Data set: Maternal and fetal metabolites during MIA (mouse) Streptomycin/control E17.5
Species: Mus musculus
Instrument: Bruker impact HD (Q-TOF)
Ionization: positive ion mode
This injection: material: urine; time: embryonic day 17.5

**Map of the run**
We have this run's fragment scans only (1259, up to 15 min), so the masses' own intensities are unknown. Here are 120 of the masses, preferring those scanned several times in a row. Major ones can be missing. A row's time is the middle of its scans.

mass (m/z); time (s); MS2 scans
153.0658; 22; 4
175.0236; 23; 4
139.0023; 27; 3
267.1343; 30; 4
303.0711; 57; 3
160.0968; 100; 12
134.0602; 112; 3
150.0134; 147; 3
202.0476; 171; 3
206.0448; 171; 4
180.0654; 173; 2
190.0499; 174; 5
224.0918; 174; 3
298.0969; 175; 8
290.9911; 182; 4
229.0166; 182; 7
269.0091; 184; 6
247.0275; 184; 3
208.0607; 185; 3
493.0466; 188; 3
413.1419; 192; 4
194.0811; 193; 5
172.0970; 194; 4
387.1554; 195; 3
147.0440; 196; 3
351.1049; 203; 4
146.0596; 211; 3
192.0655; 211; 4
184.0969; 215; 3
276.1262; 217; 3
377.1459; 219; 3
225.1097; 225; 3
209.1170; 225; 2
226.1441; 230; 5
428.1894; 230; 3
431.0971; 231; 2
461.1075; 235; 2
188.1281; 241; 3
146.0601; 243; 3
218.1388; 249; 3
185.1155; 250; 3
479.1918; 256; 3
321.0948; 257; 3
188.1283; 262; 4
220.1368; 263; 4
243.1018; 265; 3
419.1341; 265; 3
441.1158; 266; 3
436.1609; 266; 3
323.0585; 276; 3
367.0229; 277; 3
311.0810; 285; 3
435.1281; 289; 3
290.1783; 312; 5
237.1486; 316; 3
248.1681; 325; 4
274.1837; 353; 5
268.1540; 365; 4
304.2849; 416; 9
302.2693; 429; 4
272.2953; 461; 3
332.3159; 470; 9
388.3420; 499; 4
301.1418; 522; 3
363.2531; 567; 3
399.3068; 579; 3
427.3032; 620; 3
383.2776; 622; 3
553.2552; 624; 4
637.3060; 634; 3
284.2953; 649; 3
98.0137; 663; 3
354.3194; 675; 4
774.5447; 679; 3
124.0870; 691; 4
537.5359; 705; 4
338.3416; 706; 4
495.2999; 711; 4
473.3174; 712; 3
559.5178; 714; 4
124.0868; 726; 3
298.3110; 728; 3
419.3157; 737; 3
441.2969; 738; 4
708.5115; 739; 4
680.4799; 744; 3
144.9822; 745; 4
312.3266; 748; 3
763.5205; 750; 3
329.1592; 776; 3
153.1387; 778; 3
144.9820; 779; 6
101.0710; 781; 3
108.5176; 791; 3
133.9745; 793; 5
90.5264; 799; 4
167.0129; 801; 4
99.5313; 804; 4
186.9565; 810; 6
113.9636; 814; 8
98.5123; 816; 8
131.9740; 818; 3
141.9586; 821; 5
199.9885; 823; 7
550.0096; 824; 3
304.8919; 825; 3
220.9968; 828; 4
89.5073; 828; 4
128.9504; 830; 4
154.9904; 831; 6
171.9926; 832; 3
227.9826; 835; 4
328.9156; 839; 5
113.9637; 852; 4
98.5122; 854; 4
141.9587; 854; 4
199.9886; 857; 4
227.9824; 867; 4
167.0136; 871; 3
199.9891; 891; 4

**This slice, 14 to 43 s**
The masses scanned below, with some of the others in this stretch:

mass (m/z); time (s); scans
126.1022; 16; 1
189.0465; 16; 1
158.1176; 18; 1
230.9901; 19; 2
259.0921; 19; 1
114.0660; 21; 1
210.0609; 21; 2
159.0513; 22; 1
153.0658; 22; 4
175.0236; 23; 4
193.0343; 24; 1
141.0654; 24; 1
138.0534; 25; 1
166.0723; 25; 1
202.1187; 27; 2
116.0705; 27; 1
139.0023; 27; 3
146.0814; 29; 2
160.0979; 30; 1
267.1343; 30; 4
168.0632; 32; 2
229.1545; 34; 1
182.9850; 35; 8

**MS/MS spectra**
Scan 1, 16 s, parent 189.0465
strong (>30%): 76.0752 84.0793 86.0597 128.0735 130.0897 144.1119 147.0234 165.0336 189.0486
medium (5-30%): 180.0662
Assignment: Not annotated.

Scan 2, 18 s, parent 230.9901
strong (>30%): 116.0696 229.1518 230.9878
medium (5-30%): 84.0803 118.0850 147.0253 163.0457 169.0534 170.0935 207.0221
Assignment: Unassigned.

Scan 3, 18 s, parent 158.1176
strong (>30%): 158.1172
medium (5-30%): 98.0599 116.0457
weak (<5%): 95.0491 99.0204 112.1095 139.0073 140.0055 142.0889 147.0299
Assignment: C8H16NO2+; most likely C8H15NO2 as [M+H]+. No structure assigned.

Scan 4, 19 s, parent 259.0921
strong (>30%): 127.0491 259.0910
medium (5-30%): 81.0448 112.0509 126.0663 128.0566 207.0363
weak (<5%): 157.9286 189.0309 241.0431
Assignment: Precursor loses C5H8O4 to 127.0491.

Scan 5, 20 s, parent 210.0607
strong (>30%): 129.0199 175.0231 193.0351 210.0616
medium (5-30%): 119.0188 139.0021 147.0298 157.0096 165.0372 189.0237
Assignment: Composition C6H12NO7+; not identified further. Confidence 0.98.
Annotated peaks:
- 147.0298 C5H7O5+
- 175.0231 C6H7O6+
- 193.0351 C6H9O7+
- 210.0616 C6H12NO7+ (precursor)

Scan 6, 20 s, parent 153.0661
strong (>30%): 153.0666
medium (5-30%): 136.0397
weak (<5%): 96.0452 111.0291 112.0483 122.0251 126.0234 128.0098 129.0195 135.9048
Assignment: C7H9N2O2+; most likely C7H8N2O2 as [M+H]+. No structure assigned. Confidence 0.95.
Ranked candidates for C7H8N2O2 [M+H]+:
- 0.44 N1-Methyl-4-pyridone-3-carboxamide, Cn1ccc(=O)c(C(N)=O)c1
- 0.10 3-(2H-oxazin-6-yl)prop-2-enamide, NC(=O)C=CC1=CC=CNO1
- 0.06 5-acetyl-1H-pyrrole-2-carboxamide, CC(=O)c1ccc(C(N)=O)[nH]1
- 0.40 none of these
Annotated peaks:
- 96.0452 C5H6NO+
- 122.0251 C6H4NO2+
- 136.0397 C7H6NO2+
- 153.0666 C7H9N2O2+ (precursor)

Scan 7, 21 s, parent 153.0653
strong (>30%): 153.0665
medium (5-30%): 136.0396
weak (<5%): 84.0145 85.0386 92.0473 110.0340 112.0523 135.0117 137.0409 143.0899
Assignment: C7H9N2O2+; most likely C7H8N2O2 as [M+H]+. No structure assigned. Confidence 0.93.
Ranked candidates for C7H8N2O2 [M+H]+:
- 0.44 N1-Methyl-4-pyridone-3-carboxamide, Cn1ccc(=O)c(C(N)=O)c1
- 0.56 none of these
Annotated peaks:
- 85.0386 C3H5N2O+
- 136.0396 C7H6NO2+
- 153.0665 C7H9N2O2+ (precursor)

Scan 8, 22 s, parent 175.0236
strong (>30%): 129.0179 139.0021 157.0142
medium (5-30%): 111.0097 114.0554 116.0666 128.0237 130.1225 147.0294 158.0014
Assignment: Tentatively Aconitic acid, O=C(O)C=C(CC(=O)O)C(=O)O or a related isomer (C6H6O6, [M+H]+). A better scan would help confirm this. Confidence 0.56.
Ranked candidates:
- 0.36 Aconitic acid, O=C(O)C=C(CC(=O)O)C(=O)O as [M+H]+
- 0.13 Citric acid, O=C(O)CC(O)(CC(=O)O)C(=O)O as [M+H-H2O]+
- 0.06 3,4-dihydroxyhexa-2,4-dienedioic acid, O=C(O)C=C(O)C(O)=CC(=O)O as [M+H]+
- 0.45 none of these
Annotated peaks:
- 129.0179 C5H5O4+
- 147.0294 C5H7O5+
- 157.0142 C6H5O5+

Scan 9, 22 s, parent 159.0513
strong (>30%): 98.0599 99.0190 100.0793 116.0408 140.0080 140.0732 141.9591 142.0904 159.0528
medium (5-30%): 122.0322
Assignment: Tentative composition C4H7N4O3+.

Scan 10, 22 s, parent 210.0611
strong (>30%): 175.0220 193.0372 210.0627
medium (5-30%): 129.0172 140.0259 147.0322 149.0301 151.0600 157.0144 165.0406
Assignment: Composition C6H12NO7+; not identified further.

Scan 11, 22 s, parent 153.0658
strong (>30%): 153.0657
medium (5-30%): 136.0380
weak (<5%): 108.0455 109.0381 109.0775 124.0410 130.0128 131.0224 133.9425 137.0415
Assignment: Composition C7H9N2O2+; not identified further. A better scan would help confirm this.

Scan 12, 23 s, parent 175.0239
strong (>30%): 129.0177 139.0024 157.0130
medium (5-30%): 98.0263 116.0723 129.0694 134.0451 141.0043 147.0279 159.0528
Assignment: Tentatively Aconitic acid, O=C(O)C=C(CC(=O)O)C(=O)O or a related isomer (C6H6O6, [M+H]+). Confidence 0.58.
Ranked candidates:
- 0.19 Aconitic acid, O=C(O)C=C(CC(=O)O)C(=O)O as [M+H]+
- 0.15 Citric acid, O=C(O)CC(O)(CC(=O)O)C(=O)O as [M+H-H2O]+
- 0.07 3,4-dihydroxyhexa-2,4-dienedioic acid, O=C(O)C=C(O)C(O)=CC(=O)O as [M+H]+
- 0.59 none of these
Annotated peaks:
- 129.0177 C5H5O4+
- 147.0279 C5H7O5+
- 157.0130 C6H5O5+

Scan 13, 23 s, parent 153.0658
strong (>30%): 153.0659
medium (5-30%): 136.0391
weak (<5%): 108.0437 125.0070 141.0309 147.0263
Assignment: C7H9N2O2+; most likely C7H8N2O2 as [M+H]+. No structure assigned. Confidence 0.98.
Ranked candidates for C7H8N2O2 [M+H]+:
- 0.49 N1-Methyl-4-pyridone-3-carboxamide, Cn1ccc(=O)c(C(N)=O)c1
- 0.05 2-(4-methyl-5-oxopyrrol-2-ylidene)acetamide, CC1=CC(=CC(N)=O)NC1=O
- 0.46 none of these
Annotated peaks:
- 108.0437 C6H6NO+
- 136.0391 C7H6NO2+
- 153.0659 C7H9N2O2+ (precursor)

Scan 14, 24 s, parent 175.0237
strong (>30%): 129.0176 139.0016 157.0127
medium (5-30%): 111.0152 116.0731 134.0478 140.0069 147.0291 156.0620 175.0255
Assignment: Tentatively Aconitic acid, O=C(O)C=C(CC(=O)O)C(=O)O or a related isomer (C6H6O6, [M+H]+). A better scan would help confirm this. Confidence 0.56.
Ranked candidates:
- 0.36 Aconitic acid, O=C(O)C=C(CC(=O)O)C(=O)O as [M+H]+
- 0.13 Citric acid, O=C(O)CC(O)(CC(=O)O)C(=O)O as [M+H-H2O]+
- 0.06 3,4-dihydroxyhexa-2,4-dienedioic acid, O=C(O)C=C(O)C(O)=CC(=O)O as [M+H]+
- 0.45 none of these
Annotated peaks:
- 129.0176 C5H5O4+
- 147.0291 C5H7O5+
- 157.0127 C6H5O5+
- 175.0255 C6H7O6+ (precursor)

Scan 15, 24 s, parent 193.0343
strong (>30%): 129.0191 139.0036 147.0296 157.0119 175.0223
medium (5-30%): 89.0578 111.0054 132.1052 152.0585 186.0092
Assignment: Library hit: Citric acid; C6H8O7; [M+H]+; O=C(O)CC(O)(CC(=O)O)C(=O)O. (Organic acids and derivatives > Carboxylic acids and derivatives).
Annotated peaks:
- 129.0191 C5H5O4+
- 147.0296 C5H7O5+

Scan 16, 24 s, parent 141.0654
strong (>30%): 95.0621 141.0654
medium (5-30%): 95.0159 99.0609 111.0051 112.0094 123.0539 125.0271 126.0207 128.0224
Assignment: C6H9N2O2+; most likely C6H8N2O2 as [M+H]+. No structure assigned.

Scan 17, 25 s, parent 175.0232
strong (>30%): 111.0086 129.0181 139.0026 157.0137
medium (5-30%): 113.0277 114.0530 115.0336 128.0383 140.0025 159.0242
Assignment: Elutes with scan 15, and the two masses fit one molecule, C6H8O7, as [M+H]+ there and [M+H-H2O]+ here. Tentatively Citric acid, O=C(O)CC(O)(CC(=O)O)C(=O)O (C6H8O7, [M+H-H2O]+). A better scan would help confirm this. Confidence 0.62.
Ranked candidates:
- 0.62 Citric acid, O=C(O)CC(O)(CC(=O)O)C(=O)O as [M+H-H2O]+
- 0.07 Aconitic acid, O=C(O)C=C(CC(=O)O)C(=O)O as [M+H]+
- 0.31 none of these
Annotated peaks:
- 111.0086 C5H3O3+
- 129.0181 C5H5O4+
- 157.0137 C6H5O5+

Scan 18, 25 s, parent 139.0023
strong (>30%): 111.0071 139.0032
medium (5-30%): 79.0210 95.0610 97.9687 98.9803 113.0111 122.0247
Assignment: Appears at about the same time as scan 8, and together they fit one molecule, C6H6O6, as [M+H]+ there and [M+H-2H2O]+ here. The ion is then C6H3O4+.
Annotated peaks:
- 111.0071 C5H3O3+
- 139.0032 C6H3O4+ (precursor)

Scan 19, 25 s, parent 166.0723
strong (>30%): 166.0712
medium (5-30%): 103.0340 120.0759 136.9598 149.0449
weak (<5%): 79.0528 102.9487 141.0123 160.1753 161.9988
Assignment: Tentative composition C6H8N5O+. This spectrum alone may not be enough to confirm it.

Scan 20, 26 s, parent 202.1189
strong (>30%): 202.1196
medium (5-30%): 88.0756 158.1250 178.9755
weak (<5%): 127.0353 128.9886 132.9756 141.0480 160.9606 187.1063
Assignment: No annotation.

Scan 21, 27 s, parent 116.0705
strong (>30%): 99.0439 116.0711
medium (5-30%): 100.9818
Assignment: Tentative composition C5H10NO2+. May be an in-source fragment. Confidence 0.87.
Annotated peaks:
- 99.0439 C5H7O2+
- 116.0711 C5H10NO2+ (precursor)

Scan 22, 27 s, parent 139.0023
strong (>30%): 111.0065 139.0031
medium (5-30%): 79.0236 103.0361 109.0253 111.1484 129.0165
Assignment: Comes out with scan 8, and together they fit one molecule, C6H6O6, as [M+H]+ there and [M+H-2H2O]+ here. The ion is then C6H3O4+.

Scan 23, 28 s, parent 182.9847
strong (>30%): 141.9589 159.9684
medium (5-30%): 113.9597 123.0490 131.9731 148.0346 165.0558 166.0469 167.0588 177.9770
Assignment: Reads as inorganic or metal-containing ion. Confidence 0.80.

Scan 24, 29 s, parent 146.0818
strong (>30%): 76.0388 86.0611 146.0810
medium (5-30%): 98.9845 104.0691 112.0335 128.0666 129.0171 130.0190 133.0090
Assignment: C6H12NO3+; most likely C6H11NO3 as [M+H]+. No structure assigned. A better scan would help confirm this. Confidence 0.83.
Annotated peaks:
- 76.0388 C2H6NO2+
- 86.0611 C4H8NO+
- 146.0810 C6H12NO3+ (precursor)

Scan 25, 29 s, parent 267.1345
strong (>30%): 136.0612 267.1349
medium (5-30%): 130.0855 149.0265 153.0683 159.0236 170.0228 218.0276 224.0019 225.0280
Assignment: Ranked ion formulas (unconfirmed): C13H19N2O4+, score 0.12.

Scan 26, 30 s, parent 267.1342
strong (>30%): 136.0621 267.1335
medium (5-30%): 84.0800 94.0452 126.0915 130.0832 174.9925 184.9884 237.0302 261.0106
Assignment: Ranked ion formulas (unconfirmed): C13H19N2O4+, score 0.19.

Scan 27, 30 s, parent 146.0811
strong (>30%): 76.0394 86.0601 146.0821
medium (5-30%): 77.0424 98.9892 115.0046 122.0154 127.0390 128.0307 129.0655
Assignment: C6H12NO3+; most likely C6H11NO3 as [M+H]+. No structure assigned. A better scan would help confirm this. Confidence 0.84.
Annotated peaks:
- 76.0394 C2H6NO2+
- 86.0601 C4H8NO+
- 146.0821 C6H12NO3+ (precursor)

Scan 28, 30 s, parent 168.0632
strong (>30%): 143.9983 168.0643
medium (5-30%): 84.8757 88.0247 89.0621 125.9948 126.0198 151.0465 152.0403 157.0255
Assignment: Appears at about the same time as scan 24, and together they fit one molecule, C6H11NO3, as [M+H]+ there and [M+Na]+ here. That would make the ion C6H11NNaO3+.

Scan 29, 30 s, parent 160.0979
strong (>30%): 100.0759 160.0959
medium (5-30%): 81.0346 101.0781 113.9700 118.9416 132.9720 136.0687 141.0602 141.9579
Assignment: C7H14NO3+; most likely C7H13NO3 as [M+H]+. No structure assigned. Confidence 0.81.
Ranked candidates for C7H13NO3 [M+H]+:
- 0.37 C2:0 N-Acyl 5-aminovaleric acid, CC(=O)NCCCCC(=O)O
- 0.63 none of these
Annotated peaks:
- 81.0346 C5H5O+
- 100.0759 C5H10NO+
- 160.0959 C7H14NO3+ (precursor)

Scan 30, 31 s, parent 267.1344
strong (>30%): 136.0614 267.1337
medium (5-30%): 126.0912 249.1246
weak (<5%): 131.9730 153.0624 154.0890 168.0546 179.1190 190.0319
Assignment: Precursor loses H2O to 249.1246. Ranked ion formulas (unconfirmed): C13H19N2O4+, score 0.81. If right, neutral C13H18N2O4, [M+H]+. Under C13H19N2O4+: peaks explained: 249.1246 C13H17N2O3+, 179.1190 C10H15N2O+, 136.0614 C4H10NO4+, 126.0912 C7H12NO+.

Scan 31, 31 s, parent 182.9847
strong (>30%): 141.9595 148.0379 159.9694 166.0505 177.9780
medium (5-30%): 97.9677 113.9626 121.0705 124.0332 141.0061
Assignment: Reads as inorganic or metal-containing ion. A better scan would help confirm this. Confidence 0.78.

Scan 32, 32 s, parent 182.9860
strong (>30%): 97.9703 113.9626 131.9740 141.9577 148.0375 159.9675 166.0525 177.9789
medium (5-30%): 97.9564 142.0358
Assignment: Reads as inorganic or metal-containing ion. Confidence 0.80.

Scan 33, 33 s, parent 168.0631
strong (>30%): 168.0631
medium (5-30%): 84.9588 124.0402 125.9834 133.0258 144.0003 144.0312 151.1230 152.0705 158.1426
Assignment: Appears at about the same time as scan 24, and the two masses fit one molecule, C6H11NO3, as [M+H]+ there and [M+Na]+ here. So this ion is probably C6H11NNaO3+.

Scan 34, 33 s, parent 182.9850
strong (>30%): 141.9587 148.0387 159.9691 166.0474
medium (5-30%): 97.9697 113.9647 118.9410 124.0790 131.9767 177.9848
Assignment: Reads as inorganic or metal-containing ion. A better scan would help confirm this. Confidence 0.78.

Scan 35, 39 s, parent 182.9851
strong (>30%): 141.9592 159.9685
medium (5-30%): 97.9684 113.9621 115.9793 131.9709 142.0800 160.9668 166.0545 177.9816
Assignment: Reads as inorganic or metal-containing ion. Confidence 0.80.

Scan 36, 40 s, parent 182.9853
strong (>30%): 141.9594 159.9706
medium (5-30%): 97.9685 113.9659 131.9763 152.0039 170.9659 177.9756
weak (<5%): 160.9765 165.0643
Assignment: Reads as inorganic or metal-containing ion. Confidence 0.80.

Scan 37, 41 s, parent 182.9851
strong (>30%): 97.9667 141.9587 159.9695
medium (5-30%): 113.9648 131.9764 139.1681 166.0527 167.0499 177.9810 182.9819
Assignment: Reads as inorganic or metal-containing ion. Confidence 0.80.

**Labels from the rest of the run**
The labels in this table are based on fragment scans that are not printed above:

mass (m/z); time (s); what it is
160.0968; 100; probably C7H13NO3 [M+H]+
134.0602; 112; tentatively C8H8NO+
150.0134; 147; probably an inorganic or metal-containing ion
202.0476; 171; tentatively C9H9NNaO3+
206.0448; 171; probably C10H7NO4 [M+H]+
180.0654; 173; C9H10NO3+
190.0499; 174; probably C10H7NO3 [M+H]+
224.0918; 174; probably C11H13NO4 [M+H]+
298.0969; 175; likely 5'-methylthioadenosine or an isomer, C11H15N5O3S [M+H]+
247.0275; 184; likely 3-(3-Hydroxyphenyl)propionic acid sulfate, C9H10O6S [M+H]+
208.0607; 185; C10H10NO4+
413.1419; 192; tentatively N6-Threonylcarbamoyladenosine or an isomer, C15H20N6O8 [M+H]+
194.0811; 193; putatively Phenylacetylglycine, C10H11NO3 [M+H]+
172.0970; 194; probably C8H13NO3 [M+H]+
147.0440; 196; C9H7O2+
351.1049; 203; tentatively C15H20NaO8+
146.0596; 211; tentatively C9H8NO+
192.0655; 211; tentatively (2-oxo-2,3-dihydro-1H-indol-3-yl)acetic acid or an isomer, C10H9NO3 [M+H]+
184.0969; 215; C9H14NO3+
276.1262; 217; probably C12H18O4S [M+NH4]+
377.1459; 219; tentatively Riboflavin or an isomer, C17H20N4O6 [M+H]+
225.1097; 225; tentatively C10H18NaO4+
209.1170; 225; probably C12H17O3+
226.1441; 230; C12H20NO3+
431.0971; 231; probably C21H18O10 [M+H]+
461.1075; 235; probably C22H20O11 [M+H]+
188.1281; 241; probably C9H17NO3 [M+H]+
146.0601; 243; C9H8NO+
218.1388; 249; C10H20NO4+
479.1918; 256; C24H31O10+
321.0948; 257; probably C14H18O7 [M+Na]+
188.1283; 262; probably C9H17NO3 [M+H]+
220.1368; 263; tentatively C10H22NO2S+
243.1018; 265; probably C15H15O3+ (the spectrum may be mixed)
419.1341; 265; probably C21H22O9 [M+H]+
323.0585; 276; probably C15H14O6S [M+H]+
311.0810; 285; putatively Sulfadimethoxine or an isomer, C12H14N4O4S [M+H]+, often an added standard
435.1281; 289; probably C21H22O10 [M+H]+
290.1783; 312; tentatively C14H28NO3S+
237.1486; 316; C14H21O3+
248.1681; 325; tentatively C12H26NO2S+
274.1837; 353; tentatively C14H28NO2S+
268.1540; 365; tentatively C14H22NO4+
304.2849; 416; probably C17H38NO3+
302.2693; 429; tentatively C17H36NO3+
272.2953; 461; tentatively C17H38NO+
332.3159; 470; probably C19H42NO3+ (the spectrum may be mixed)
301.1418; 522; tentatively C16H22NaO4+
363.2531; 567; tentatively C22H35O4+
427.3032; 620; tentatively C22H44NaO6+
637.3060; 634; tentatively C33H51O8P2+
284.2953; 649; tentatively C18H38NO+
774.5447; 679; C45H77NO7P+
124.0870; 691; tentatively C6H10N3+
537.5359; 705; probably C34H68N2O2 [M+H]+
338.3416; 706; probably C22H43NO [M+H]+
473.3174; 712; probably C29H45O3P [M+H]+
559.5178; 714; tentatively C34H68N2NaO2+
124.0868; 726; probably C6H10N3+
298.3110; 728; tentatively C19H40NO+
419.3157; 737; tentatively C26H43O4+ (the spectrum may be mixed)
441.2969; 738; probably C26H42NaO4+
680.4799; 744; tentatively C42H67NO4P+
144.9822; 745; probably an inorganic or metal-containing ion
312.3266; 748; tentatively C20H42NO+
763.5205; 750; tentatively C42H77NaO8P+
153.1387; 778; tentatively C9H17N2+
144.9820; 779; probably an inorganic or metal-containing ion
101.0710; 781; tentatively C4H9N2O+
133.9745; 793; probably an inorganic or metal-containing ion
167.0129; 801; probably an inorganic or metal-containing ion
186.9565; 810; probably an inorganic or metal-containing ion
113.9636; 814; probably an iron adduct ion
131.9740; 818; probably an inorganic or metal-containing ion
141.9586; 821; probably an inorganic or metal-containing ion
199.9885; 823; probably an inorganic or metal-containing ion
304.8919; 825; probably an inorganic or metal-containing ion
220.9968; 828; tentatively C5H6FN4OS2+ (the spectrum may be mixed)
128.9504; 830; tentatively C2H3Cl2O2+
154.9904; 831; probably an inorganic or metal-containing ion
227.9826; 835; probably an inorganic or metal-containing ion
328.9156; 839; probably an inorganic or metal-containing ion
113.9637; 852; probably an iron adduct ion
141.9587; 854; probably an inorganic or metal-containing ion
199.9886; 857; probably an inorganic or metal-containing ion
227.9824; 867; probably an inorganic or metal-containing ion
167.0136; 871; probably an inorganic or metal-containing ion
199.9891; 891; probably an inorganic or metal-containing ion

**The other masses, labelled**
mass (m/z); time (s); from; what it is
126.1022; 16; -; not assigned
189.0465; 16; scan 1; not assigned
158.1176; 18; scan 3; probably C8H15NO2 [M+H]+
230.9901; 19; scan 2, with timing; probably [M+K]+ of the molecule that gives 193.0343 (putatively Citric acid)
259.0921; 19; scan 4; not assigned
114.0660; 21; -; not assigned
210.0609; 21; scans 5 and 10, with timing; probably [M+NH4]+ of the molecule that gives 193.0343 (putatively Citric acid)
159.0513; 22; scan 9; tentatively C4H7N4O3+
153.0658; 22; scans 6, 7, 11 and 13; probably C7H8N2O2 [M+H]+
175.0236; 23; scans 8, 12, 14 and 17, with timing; tentatively Aconitic acid or an isomer, C6H6O6 [M+H]+, though it may just be [M+H-H2O]+ of the molecule that gives 193.0343 (putatively Citric acid)
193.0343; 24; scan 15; putatively Citric acid, C6H8O7 [M+H]+
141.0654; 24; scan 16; probably C6H8N2O2 [M+H]+
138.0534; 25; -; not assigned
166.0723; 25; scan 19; tentatively C6H8N5O+
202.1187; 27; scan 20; not assigned
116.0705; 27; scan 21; tentatively C5H10NO2+
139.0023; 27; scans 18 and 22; tentatively C6H3O4+
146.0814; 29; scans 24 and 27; probably C6H11NO3 [M+H]+
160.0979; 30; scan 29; probably C7H13NO3 [M+H]+
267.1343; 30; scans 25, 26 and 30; not assigned
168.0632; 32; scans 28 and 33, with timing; probably [M+Na]+ of the molecule that gives 146.0814 (C6H11NO3)
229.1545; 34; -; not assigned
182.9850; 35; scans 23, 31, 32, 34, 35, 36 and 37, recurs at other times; probably an inorganic or metal-containing ion (perhaps background, or a peak's tail)
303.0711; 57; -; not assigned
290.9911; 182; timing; probably [M+2Na-H]+ of the molecule that gives 247.0275 (likely 3-(3-Hydroxyphenyl)propionic acid sulfate)
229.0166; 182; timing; probably [M+H-H2O]+ of the molecule that gives 247.0275 (likely 3-(3-Hydroxyphenyl)propionic acid sulfate)
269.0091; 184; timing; probably [M+Na]+ of the molecule that gives 247.0275 (likely 3-(3-Hydroxyphenyl)propionic acid sulfate)
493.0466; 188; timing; probably [2M+H]+ of the molecule that gives 247.0275 (likely 3-(3-Hydroxyphenyl)propionic acid sulfate)
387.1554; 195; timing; probably [2M+H]+ of the molecule that gives 194.0811 (putatively Phenylacetylglycine)
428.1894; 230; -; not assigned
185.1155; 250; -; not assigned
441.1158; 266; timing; probably [M+Na]+ of the molecule that gives 419.1341 (C21H22O9)
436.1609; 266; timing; probably [M+NH4]+ of the molecule that gives 419.1341 (C21H22O9)
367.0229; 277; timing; probably [M+2Na-H]+ of the molecule that gives 323.0585 (C15H14O6S)
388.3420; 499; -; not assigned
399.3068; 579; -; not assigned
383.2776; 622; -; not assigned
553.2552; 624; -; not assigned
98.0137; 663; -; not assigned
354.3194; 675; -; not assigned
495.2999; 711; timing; probably [M+Na]+ of the molecule that gives 473.3174 (C29H45O3P)
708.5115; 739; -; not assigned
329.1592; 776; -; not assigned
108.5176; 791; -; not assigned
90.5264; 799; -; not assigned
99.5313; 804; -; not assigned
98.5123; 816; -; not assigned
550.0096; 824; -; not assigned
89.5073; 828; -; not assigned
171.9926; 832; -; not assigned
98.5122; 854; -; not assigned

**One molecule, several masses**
- At 24 s, 3 masses probably come from one molecule, putatively Citric acid (C6H8O7): 193.0343 [M+H]+, 210.0609 [M+NH4]+ and 230.9901 [M+K]+.
- At 29 s, 2 masses probably come from one molecule, C6H11NO3: 146.0814 [M+H]+ and 168.0632 [M+Na]+.
- At 184 s, 5 masses probably come from one molecule, likely 3-(3-Hydroxyphenyl)propionic acid sulfate (C9H10O6S): 247.0275 [M+H]+, 269.0091 [M+Na]+, 229.0166 [M+H-H2O]+, 290.9911 [M+2Na-H]+ and 493.0466 [2M+H]+.
- At 193 s, 2 masses probably come from one molecule, putatively Phenylacetylglycine (C10H11NO3): 194.0811 [M+H]+ and 387.1554 [2M+H]+.
- At 265 s, 3 masses probably come from one molecule, C21H22O9: 419.1341 [M+H]+, 441.1158 [M+Na]+ and 436.1609 [M+NH4]+.
- At 276 s, 2 masses probably come from one molecule, C15H14O6S: 323.0585 [M+H]+ and 367.0229 [M+2Na-H]+.
- At 712 s, 2 masses probably come from one molecule, C29H45O3P: 473.3174 [M+H]+ and 495.2999 [M+Na]+.